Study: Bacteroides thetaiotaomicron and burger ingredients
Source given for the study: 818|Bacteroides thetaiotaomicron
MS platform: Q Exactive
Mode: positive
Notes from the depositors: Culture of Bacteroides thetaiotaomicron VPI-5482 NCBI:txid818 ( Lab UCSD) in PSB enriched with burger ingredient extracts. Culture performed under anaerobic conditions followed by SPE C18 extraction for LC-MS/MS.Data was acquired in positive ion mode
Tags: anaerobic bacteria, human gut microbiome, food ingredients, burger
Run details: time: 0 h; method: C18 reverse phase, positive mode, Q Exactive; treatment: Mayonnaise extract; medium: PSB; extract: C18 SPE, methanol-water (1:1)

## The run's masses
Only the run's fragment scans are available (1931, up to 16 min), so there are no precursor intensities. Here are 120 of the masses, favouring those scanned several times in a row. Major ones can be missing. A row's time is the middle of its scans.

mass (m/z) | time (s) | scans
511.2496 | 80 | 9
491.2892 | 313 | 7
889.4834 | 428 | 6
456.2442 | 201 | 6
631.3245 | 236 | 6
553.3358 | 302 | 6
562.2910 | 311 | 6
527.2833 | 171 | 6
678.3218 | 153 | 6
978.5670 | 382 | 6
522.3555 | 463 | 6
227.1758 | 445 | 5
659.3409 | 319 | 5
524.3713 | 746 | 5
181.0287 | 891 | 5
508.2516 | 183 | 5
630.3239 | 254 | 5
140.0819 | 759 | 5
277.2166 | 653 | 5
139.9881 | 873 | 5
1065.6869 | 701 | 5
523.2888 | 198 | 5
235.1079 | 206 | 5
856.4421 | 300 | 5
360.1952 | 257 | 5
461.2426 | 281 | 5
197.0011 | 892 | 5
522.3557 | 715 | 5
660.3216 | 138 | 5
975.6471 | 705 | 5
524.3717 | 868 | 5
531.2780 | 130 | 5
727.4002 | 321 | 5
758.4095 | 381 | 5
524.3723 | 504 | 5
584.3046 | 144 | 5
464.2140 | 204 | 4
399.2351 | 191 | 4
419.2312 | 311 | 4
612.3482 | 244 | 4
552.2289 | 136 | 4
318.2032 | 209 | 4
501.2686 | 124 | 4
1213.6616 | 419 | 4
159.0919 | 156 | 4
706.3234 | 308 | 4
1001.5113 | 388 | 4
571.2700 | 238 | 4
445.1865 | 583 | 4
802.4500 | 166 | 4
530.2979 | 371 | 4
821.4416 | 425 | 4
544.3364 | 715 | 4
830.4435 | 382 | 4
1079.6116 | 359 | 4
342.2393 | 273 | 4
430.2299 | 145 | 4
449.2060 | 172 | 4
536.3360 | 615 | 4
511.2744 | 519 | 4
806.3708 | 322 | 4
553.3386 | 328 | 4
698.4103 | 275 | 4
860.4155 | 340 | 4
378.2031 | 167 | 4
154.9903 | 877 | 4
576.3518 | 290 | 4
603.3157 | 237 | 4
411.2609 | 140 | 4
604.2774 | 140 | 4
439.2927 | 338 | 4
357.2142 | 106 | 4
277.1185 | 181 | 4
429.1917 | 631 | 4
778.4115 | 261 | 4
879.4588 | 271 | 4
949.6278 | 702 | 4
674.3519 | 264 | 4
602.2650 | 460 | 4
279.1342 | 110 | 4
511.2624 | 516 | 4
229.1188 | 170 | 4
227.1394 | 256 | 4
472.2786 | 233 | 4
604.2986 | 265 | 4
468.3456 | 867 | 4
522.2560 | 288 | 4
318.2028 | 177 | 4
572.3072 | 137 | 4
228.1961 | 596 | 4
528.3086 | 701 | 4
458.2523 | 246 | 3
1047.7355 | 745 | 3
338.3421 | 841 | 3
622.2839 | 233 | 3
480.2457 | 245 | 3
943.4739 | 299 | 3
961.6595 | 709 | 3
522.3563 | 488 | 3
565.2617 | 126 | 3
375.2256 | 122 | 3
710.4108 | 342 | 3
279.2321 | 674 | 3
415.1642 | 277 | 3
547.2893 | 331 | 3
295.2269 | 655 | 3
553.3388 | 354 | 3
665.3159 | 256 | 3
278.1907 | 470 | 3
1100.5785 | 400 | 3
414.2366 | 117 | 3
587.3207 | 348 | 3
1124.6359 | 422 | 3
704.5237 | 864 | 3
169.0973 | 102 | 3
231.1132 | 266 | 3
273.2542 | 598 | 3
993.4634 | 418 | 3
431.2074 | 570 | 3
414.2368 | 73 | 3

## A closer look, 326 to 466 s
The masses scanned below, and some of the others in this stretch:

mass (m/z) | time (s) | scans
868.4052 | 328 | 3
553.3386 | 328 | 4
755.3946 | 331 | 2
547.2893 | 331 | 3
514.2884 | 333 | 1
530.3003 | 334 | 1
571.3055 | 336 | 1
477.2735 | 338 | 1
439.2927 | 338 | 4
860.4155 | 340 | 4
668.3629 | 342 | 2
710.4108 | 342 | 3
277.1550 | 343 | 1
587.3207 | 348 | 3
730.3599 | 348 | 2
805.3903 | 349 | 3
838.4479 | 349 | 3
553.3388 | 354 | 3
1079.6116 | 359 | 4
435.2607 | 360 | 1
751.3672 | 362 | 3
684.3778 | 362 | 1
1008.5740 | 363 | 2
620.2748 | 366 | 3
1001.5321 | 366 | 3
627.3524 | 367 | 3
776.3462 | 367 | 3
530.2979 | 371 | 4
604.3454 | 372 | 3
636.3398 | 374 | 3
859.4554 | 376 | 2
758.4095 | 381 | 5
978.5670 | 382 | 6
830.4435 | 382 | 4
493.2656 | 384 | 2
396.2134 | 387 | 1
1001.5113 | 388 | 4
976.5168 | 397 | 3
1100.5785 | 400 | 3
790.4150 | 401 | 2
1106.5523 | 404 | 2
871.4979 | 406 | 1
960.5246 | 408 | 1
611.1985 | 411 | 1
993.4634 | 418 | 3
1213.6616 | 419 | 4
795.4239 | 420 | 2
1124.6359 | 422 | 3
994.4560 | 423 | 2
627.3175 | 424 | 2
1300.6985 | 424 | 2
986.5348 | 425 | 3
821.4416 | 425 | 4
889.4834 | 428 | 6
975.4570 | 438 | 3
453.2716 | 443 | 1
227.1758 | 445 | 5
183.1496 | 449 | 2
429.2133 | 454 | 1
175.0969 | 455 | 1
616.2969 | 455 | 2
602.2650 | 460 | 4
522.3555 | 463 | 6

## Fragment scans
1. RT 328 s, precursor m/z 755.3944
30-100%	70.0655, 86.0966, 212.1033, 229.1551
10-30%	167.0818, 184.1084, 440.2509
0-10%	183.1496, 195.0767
C33H55N8O12+; most likely C33H54N8O12 as [M+H]+. No structure assigned. Class: Peptidomimetics.
Possible structures for C33H54N8O12 [M+H]+ (probability): CCC(C)C(NC(=O)C1CCCN1C(=O)C(CC(N)=O)NC(=O)C1CCCN1C(=O)C(NC(=O)C(CC(=O)O)NC(=O)C(N)CO)C(C)CC)C(=O)O (in silico) (0.10) | other (0.90)
Peak assignments: 70.0655 C4H8N+ | 86.0966 C5H12N+ | 167.0818 C8H11N2O2+ | 183.1496 C10H19N2O+ | 184.1084 C8H14N3O2+ | 195.0767 C9H11N2O3+ | 212.1033 C9H14N3O3+ | 229.1551 C11H21N2O3+

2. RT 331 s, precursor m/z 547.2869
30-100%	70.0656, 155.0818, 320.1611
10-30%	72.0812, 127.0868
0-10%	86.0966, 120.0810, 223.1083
C26H39N6O7+; most likely C26H38N6O7 as [M+H]+. No structure assigned.
Peak assignments: 70.0656 C4H8N+ | 72.0812 C4H10N+ | 86.0966 C5H12N+ | 120.0810 C8H10N+ | 127.0868 C6H11N2O+ | 155.0818 C7H11N2O2+ | 223.1083 C11H15N2O3+ | 320.1611 C16H22N3O4+

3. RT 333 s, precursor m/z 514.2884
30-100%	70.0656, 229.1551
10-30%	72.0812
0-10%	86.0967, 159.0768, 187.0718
The ion is C23H40N5O8+.
Peak assignments: 70.0656 C4H8N+ | 72.0812 C4H10N+ | 86.0967 C5H12N+ | 159.0768 C6H11N2O3+ | 187.0718 C7H11N2O4+ | 229.1551 C11H21N2O3+

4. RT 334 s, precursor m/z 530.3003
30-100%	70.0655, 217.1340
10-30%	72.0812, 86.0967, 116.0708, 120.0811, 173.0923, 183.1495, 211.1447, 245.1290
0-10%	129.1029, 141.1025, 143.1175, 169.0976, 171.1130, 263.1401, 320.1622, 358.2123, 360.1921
C27H40N5O6+; most likely C27H39N5O6 as [M+H]+. No structure assigned. Class: Polypeptides.
Peak assignments: 70.0655 C4H8N+ | 72.0812 C4H10N+ | 86.0967 C5H12N+ | 116.0708 C5H10NO2+ | 120.0811 C8H10N+ | 129.1029 C6H13N2O+ | 141.1025 C7H13N2O+ | 143.1175 C7H15N2O+ | 169.0976 C8H13N2O2+ | 171.1130 C8H15N2O2+ | 173.0923 C7H13N2O3+ | 183.1495 C10H19N2O+ | 211.1447 C11H19N2O2+ | 217.1340 C13H17N2O+ | 245.1290 C14H17N2O2+ | 263.1401 C14H19N2O3+ | 358.2123 C20H28N3O3+ | 360.1921 C19H26N3O4+

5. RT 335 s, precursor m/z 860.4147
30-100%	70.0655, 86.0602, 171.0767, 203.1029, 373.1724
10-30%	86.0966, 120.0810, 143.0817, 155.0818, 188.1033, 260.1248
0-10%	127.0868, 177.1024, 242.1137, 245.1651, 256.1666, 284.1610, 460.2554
C39H58N9O13+; most likely C39H57N9O13 as [M+H]+. No structure assigned. Class: Polypeptides.
Peak assignments: 70.0655 C4H8N+ | 86.0602 C4H8NO+ | 86.0966 C5H12N+ | 120.0810 C8H10N+ | 127.0868 C6H11N2O+ | 143.0817 C6H11N2O2+ | 155.0818 C7H11N2O2+ | 171.0767 C7H11N2O3+ | 177.1024 C10H13N2O+ | 188.1033 C7H14N3O3+ | 203.1029 C8H15N2O4+ | 242.1137 C10H16N3O4+ | 245.1651 C15H21N2O+ | 256.1666 C12H22N3O3+

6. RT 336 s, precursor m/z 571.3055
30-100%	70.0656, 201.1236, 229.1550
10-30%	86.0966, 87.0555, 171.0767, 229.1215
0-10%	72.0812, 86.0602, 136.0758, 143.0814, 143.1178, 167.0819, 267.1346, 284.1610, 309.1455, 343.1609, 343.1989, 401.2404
C25H43N6O9+; most likely C25H42N6O9 as [M+H]+. No structure assigned. Class: Polypeptides.
Peak assignments: 70.0656 C4H8N+ | 72.0812 C4H10N+ | 86.0602 C4H8NO+ | 86.0966 C5H12N+ | 87.0555 C3H7N2O+ | 136.0758 C8H10NO+ | 143.0814 C6H11N2O2+ | 143.1178 C7H15N2O+ | 167.0819 C8H11N2O2+ | 171.0767 C7H11N2O3+ | 201.1236 C9H17N2O3+ | 229.1215 C13H15N3O+• | 229.1550 C11H21N2O3+ | 284.1610 C13H22N3O4+ | 343.1609 C14H23N4O6+ | 343.1989 C15H27N4O5+ | 401.2404 C18H33N4O6+

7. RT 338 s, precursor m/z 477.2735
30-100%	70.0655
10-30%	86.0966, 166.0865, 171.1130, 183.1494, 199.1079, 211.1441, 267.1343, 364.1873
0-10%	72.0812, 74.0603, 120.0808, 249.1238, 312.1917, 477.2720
C24H37N4O6+; most likely C24H36N4O6 as [M+H]+. No structure assigned. Class: Polypeptides.
Possible structures for C24H36N4O6 [M+H]+ (probability): CCC(C)C(N)C(=O)N1CCCC1C(=O)NC(C(=O)NC(Cc1ccccc1)C(=O)O)C(C)O (in silico) (0.21) | other (0.79)
Peak assignments: 70.0655 C4H8N+ | 72.0812 C4H10N+ | 74.0603 C3H8NO+ | 86.0966 C5H12N+ | 120.0808 C8H10N+ | 166.0865 C9H12NO2+ | 171.1130 C8H15N2O2+ | 183.1494 C10H19N2O+ | 199.1079 C9H15N2O3+ | 211.1441 C11H19N2O2+ | 249.1238 C13H17N2O3+ | 267.1343 C13H19N2O4+ | 312.1917 C15H26N3O4+ | 364.1873 C18H26N3O5+ | 477.2720 C24H37N4O6+ precursor

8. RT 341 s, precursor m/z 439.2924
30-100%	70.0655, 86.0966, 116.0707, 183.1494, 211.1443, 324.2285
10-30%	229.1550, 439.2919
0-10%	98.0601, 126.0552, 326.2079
C22H39N4O5+; most likely C22H38N4O5 as [M+H]+. No structure assigned. Class: Polypeptides.
Possible structures for C22H38N4O5 [M+H]+ (probability): CC(C)CC(N)C(=O)N1CCCC1C(=O)NC(CC(C)C)C(=O)N1CCCC1C(=O)O (in silico) (0.07) | CCC(C)C(N)C(=O)N1CCCC1C(=O)NC(CC(C)C)C(=O)N1CCCC1C(=O)O (in silico) (0.04) | CCC(C)C(NC(=O)C1CCCN1C(=O)C(N)CC(C)C)C(=O)N1CCCC1C(=O)O (in silico) (0.03) | other (0.86)
Peak assignments: 70.0655 C4H8N+ | 86.0966 C5H12N+ | 98.0601 C5H8NO+ | 116.0707 C5H10NO2+ | 126.0552 C6H8NO2+ | 183.1494 C10H19N2O+ | 211.1443 C11H19N2O2+ | 229.1550 C11H21N2O3+ | 324.2285 C17H30N3O3+ | 326.2079 C16H28N3O4+ | 439.2919 C22H39N4O5+ precursor

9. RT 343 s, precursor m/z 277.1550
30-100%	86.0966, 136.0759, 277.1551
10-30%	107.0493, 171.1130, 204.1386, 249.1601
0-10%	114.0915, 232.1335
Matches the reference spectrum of Cyclo(Tyr-Leu). Formula C15H20N2O3, ion [M+H]+, structure CC(C)CC1NC(=O)C(Cc2ccc(O)cc2)NC1=O. Regioisomers cannot be ruled out by MS2. Belongs to Organic acids and derivatives / Carboxylic acids and derivatives.
Peak assignments: 86.0966 C5H12N+ | 107.0493 C7H7O+ | 114.0915 C6H12NO+ | 136.0759 C8H10NO+ | 171.1130 C8H15N2O2+ | 204.1386 C13H18NO+ loss of C2H3NO2 | 232.1335 C14H18NO2+ loss of CH3NO | 249.1601 C14H21N2O2+ loss of CO | 277.1551 C15H21N2O3+ precursor

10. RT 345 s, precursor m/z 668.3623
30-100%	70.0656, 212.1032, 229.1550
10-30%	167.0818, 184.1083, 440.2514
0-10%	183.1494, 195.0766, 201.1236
C30H50N7O10+; most likely C30H49N7O10 as [M+H]+. No structure assigned.
Peak assignments: 70.0656 C4H8N+ | 167.0818 C8H11N2O2+ | 183.1494 C10H19N2O+ | 184.1083 C8H14N3O2+ | 195.0766 C9H11N2O3+ | 201.1236 C9H17N2O3+ | 212.1032 C9H14N3O3+ | 229.1550 C11H21N2O3+

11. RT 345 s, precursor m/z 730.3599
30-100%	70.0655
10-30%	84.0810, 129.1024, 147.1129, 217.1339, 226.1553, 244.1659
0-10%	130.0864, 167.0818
The ion is C35H52N7O8S+. Class: Polypeptides.
Peak assignments: 70.0655 C4H8N+ | 84.0810 C5H10N+ | 129.1024 C6H13N2O+ | 130.0864 C6H12NO2+ | 147.1129 C6H15N2O2+ | 167.0818 C8H11N2O2+ | 217.1339 C13H17N2O+ | 226.1553 C11H20N3O2+ | 244.1659 C11H22N3O3+

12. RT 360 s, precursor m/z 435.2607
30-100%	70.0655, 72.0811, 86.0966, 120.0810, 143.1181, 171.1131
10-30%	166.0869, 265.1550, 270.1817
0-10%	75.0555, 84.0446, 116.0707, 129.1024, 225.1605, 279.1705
C22H35N4O5+; most likely C22H34N4O5 as [M+H]+. No structure assigned. Class: Polypeptides.
Peak assignments: 70.0655 C4H8N+ | 72.0811 C4H10N+ | 75.0555 C2H7N2O+ | 84.0446 C4H6NO+ | 86.0966 C5H12N+ | 116.0707 C5H10NO2+ | 120.0810 C8H10N+ | 129.1024 C6H13N2O+ | 143.1181 C7H15N2O+ | 166.0869 C9H12NO2+ | 171.1131 C8H15N2O2+ | 225.1605 C12H21N2O2+ | 265.1550 C14H21N2O3+ | 270.1817 C13H24N3O3+ | 279.1705 C15H23N2O3+

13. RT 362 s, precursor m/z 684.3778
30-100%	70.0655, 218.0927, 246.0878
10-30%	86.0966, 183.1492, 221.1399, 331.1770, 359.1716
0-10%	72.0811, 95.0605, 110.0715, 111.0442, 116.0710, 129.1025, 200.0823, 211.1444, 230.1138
Low-mass fragments fit 116.0710 C5H10NO2+, 110.0715 C5H8N3+, 95.0605 C5H7N2+, 86.0966 C5H12N+, 72.0811 C4H10N+, 70.0655 C4H8N+.

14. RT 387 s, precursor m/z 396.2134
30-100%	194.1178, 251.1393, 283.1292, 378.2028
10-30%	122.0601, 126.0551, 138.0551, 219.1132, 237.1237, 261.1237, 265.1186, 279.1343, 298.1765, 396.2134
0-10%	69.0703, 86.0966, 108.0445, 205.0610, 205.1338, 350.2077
C19H30N3O6+; most likely C19H29N3O6 as [M+H]+. No structure assigned.
Peak assignments: 69.0703 C5H9+ | 86.0966 C5H12N+ | 108.0445 C6H6NO+ | 122.0601 C7H8NO+ | 126.0551 C6H8NO2+ | 138.0551 C7H8NO2+ | 194.1178 C11H16NO2+ | 205.0610 C10H9N2O3+ | 205.1338 C12H17N2O+ | 219.1132 C12H15N2O2+ | 237.1237 C12H17N2O3+ | 251.1393 C13H19N2O3+ | 261.1237 C14H17N2O3+ | 265.1186 C13H17N2O4+ | 279.1343 C14H19N2O4+ | 283.1292 C13H19N2O5+ | 298.1765 C14H24N3O4+ loss of C5H6O2 | 350.2077 C18H28N3O4+ loss of CH2O2 | 378.2028 C19H28N3O5+ loss of H2O | 396.2134 C19H30N3O6+ precursor

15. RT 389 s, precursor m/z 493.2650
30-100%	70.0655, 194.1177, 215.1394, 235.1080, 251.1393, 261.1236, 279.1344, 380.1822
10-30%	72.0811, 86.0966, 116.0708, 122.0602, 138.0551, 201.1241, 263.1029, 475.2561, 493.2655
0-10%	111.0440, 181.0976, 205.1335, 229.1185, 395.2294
C24H37N4O7+; most likely C24H36N4O7 as [M+H]+. No structure assigned.
Peak assignments: 70.0655 C4H8N+ | 72.0811 C4H10N+ | 86.0966 C5H12N+ | 111.0440 C6H7O2+ | 116.0708 C5H10NO2+ | 122.0602 C7H8NO+ | 138.0551 C7H8NO2+ | 181.0976 C9H13N2O2+ | 194.1177 C11H16NO2+ | 201.1241 C9H17N2O3+ | 205.1335 C12H17N2O+ | 215.1394 C10H19N2O3+ | 229.1185 C10H17N2O4+ | 235.1080 C12H15N2O3+ | 251.1393 C13H19N2O3+ | 261.1236 C14H17N2O3+ | 263.1029 C13H15N2O4+ | 279.1344 C14H19N2O4+ | 380.1822 C18H26N3O6+ | 395.2294 C19H31N4O5+ loss of C5H6O2 | 475.2561 C24H35N4O6+ loss of H2O | 493.2655 C24H37N4O7+ precursor

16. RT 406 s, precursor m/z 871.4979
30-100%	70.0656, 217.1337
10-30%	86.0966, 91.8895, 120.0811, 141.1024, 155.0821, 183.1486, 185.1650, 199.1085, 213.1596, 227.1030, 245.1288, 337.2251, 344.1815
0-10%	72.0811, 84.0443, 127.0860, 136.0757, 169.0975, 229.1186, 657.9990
Best ion formula, uncertain: C43H67N8O11+. The call may need more than this one scan.
Peak assignments: 70.0656 C4H8N+ | 72.0811 C4H10N+ | 84.0443 C4H6NO+ | 86.0966 C5H12N+ | 120.0811 C8H10N+ | 127.0860 C6H11N2O+ | 136.0757 C8H10NO+ | 141.1024 C7H13N2O+ | 155.0821 C7H11N2O2+ | 169.0975 C8H13N2O2+ | 183.1486 C10H19N2O+ | 185.1650 C10H21N2O+ | 199.1085 C9H15N2O3+ | 213.1596 C11H21N2O2+ | 217.1337 C13H17N2O+ | 227.1030 C10H15N2O4+ | 229.1186 C10H17N2O4+ | 245.1288 C14H17N2O2+ | 344.1815 C15H26N3O6+

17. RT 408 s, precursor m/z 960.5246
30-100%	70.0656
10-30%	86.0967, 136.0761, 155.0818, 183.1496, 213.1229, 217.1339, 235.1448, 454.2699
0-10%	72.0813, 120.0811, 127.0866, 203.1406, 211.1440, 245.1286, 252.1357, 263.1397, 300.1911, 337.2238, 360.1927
Best ion formula, uncertain: C49H70N9O11+. Class: Carboxylic acids and derivatives.
Peak assignments: 70.0656 C4H8N+ | 72.0813 C4H10N+ | 86.0967 C5H12N+ | 120.0811 C8H10N+ | 127.0866 C6H11N2O+ | 136.0761 C8H10NO+ | 155.0818 C7H11N2O2+ | 183.1496 C10H19N2O+ | 211.1440 C11H19N2O2+ | 213.1229 C10H17N2O3+ | 217.1339 C13H17N2O+ | 235.1448 C13H19N2O2+ | 245.1286 C14H17N2O2+ | 263.1397 C14H19N2O3+

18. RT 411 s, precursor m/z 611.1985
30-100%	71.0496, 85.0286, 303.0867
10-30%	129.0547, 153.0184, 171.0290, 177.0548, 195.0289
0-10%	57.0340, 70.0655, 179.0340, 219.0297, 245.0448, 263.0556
[M+H]+ of C28H34O15: Neohesperidin, COc1ccc(C2CC(=O)c3c(O)cc(OC4OC(CO)C(O)C(O)C4OC4OC(C)C(O)C(O)C4O)cc3O2)cc1O, or an isomer much like it. Class: Flavonoids.
Peak assignments: 57.0340 C3H5O+ | 71.0496 C4H7O+ | 85.0286 C4H5O2+ | 129.0547 C6H9O3+ | 153.0184 C7H5O4+ | 171.0290 C7H7O5+ | 177.0548 C10H9O3+ | 179.0340 C9H7O4+ | 195.0289 C9H7O5+ | 219.0297 C11H7O5+ | 245.0448 C13H9O5+ | 263.0556 C13H11O6+ | 303.0867 C16H15O6+

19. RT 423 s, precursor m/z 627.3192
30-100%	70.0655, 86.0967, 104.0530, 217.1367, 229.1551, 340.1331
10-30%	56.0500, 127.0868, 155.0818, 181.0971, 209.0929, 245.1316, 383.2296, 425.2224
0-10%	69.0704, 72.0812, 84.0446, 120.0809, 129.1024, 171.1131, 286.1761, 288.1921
C28H47N6O8S+; most likely C28H46N6O8S as [M+H]+. No structure assigned. Class: Polypeptides.
Possible structures for C28H46N6O8S [M+H]+ (probability): CCC(C)C(NC(=O)C(CCSC)NC(=O)C1CCCN1C(=O)C1CCC(=O)N1)C(=O)NCC(=O)NC(C(=O)O)C(C)C (in silico) (0.18) | other (0.82)
Peak assignments: 56.0500 C3H6N+ | 69.0704 C5H9+ | 70.0655 C4H8N+ | 72.0812 C4H10N+ | 84.0446 C4H6NO+ | 86.0967 C5H12N+ | 104.0530 C4H10NS+ | 120.0809 C8H10N+ | 127.0868 C6H11N2O+ | 129.1024 C6H13N2O+ | 155.0818 C7H11N2O2+ | 171.1131 C8H15N2O2+ | 181.0971 C9H13N2O2+ | 209.0929 C10H13N2O3+ | 217.1367 C10H21N2OS+ | 229.1551 C11H21N2O3+ | 245.1316 C11H21N2O2S+ | 286.1761 C13H24N3O4+ | 288.1921 C13H26N3O4+ | 383.2296 C18H31N4O5+

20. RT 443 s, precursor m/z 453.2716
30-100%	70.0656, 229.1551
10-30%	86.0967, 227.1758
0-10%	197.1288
The ion is C22H37N4O6+.
Peak assignments: 70.0656 C4H8N+ | 86.0967 C5H12N+ | 197.1288 C10H17N2O2+ | 227.1758 C12H23N2O2+ | 229.1551 C11H21N2O3+

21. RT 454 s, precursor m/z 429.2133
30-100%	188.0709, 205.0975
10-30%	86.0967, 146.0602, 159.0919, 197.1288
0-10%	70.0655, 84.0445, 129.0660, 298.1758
Best ion formula, uncertain: C22H29N4O5+.
Peak assignments: 70.0655 C4H8N+ | 84.0445 C4H6NO+ | 86.0967 C5H12N+ | 129.0660 C5H9N2O2+ | 146.0602 C9H8NO+ | 159.0919 C10H11N2+ | 188.0709 C11H10NO2+ | 197.1288 C10H17N2O2+ | 205.0975 C11H13N2O2+ | 298.1758 C14H24N3O4+

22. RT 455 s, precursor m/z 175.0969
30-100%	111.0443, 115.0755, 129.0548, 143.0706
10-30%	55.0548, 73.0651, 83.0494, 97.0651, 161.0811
[M+H]+ of C8H14O4, probably Dimethyl adipate, COC(=O)CCCCC(=O)OC. Class: Fatty Acyls.
Possible structures for C8H14O4 [M+H]+ (probability): Dimethyl adipate, COC(=O)CCCCC(=O)OC (0.76) | other (0.24)
Peak assignments: 55.0548 C4H7+ | 73.0651 C4H9O+ | 83.0494 C5H7O+ loss of C3H8O3 | 97.0651 C6H9O+ loss of C2H6O3 | 111.0443 C6H7O2+ | 115.0755 C6H11O2+ from *CCCCC(=O)OC | 129.0548 C6H9O3+ loss of C2H6O | 143.0706 C7H11O3+ loss of CH4O | 161.0811 C7H13O4+ loss of CH2

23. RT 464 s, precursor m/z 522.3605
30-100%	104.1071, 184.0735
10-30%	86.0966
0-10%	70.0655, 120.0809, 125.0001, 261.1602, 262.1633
Low-mass fragments fit 104.1071 C5H14NO+, 86.0966 C5H12N+, 70.0655 C4H8N+.

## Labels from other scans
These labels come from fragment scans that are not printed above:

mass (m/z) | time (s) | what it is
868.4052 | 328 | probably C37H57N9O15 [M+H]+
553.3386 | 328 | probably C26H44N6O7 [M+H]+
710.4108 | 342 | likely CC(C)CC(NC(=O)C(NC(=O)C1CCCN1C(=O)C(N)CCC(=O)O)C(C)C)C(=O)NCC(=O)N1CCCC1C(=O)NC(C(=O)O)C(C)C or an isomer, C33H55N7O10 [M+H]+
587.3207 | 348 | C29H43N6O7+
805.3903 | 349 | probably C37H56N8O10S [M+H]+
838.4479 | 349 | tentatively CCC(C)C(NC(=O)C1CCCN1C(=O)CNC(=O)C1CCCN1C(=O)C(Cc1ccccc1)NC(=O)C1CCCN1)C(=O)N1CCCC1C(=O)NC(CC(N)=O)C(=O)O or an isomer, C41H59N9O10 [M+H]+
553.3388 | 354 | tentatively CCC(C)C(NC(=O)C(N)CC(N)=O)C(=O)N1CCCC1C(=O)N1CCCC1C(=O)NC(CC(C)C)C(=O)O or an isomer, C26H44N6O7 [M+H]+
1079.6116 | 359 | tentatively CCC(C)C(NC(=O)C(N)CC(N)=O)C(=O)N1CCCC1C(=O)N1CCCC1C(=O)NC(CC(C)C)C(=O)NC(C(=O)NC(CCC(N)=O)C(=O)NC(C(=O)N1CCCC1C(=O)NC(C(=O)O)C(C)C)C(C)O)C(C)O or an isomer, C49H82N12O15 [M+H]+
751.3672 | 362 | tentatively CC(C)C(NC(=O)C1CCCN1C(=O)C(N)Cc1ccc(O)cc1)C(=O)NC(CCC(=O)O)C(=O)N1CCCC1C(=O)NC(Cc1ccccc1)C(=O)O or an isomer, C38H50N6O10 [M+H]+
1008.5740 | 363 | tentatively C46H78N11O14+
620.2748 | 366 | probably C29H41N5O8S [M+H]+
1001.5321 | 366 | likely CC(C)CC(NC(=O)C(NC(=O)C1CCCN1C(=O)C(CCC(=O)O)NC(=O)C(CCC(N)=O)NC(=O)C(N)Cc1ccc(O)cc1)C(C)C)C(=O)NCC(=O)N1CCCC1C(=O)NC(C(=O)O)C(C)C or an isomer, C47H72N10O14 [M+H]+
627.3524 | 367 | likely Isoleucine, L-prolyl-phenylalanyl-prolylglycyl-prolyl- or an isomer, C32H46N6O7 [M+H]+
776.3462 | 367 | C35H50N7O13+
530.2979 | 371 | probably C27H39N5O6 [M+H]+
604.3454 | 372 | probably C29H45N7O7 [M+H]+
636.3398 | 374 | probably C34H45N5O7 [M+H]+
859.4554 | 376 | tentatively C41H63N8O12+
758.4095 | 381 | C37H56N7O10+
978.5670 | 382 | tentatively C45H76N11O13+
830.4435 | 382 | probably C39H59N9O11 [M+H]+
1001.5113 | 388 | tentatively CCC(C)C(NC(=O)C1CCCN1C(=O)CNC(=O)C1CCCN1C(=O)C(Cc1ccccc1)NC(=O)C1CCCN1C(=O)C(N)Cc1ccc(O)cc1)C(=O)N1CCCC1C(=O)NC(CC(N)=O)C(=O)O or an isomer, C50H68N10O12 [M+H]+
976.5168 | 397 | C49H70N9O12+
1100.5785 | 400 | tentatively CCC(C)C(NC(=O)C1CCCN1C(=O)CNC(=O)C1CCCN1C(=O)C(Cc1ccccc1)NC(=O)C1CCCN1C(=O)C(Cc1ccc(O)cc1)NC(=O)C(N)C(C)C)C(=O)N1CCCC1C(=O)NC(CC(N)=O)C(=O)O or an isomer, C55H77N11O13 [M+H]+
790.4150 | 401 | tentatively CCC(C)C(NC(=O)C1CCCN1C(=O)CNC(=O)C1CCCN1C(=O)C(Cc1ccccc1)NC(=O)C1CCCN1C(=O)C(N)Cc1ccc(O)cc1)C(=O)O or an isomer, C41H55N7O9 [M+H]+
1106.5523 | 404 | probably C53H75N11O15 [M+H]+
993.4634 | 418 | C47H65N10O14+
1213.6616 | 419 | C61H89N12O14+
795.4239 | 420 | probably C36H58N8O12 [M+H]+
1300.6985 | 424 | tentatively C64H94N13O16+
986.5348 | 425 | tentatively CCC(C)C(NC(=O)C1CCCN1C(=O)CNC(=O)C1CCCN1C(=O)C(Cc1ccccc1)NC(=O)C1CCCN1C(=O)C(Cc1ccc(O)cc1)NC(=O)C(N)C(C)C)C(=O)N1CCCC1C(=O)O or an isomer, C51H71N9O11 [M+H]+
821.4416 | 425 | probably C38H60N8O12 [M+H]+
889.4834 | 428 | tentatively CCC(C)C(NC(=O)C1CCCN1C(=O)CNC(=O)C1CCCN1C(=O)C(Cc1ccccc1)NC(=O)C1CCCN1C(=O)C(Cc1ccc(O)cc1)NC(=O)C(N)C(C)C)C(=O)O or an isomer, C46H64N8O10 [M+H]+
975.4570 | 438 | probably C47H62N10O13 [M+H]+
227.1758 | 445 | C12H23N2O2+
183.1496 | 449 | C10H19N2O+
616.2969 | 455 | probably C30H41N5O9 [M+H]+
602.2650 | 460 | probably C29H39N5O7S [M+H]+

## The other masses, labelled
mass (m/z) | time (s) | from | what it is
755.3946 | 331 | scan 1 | probably C33H54N8O12 [M+H]+
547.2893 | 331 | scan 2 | probably C26H38N6O7 [M+H]+
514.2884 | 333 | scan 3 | C23H40N5O8+
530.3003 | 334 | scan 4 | probably C27H39N5O6 [M+H]+
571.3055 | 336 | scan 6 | probably C25H42N6O9 [M+H]+
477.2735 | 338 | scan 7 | probably C24H36N4O6 [M+H]+
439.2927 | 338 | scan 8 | probably C22H38N4O5 [M+H]+
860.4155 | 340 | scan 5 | probably C39H57N9O13 [M+H]+
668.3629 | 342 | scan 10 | probably C30H49N7O10 [M+H]+
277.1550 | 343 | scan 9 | putatively Cyclo(Tyr-Leu) or an isomer, C15H20N2O3 [M+H]+
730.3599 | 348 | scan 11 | C35H52N7O8S+
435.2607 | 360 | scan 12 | probably C22H34N4O5 [M+H]+
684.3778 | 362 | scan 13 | unlabelled
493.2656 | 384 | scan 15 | probably C24H36N4O7 [M+H]+
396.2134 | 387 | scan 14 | probably C19H29N3O6 [M+H]+
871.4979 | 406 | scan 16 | tentatively C43H67N8O11+
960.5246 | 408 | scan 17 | tentatively C49H70N9O11+
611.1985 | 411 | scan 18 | Neohesperidin or an isomer, C28H34O15 [M+H]+
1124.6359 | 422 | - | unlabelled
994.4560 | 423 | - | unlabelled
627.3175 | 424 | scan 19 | probably C28H46N6O8S [M+H]+
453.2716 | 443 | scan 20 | C22H37N4O6+
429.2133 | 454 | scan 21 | tentatively C22H29N4O5+
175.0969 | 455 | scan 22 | likely Dimethyl adipate, C8H14O4 [M+H]+, usually a lab contaminant
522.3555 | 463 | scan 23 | unlabelled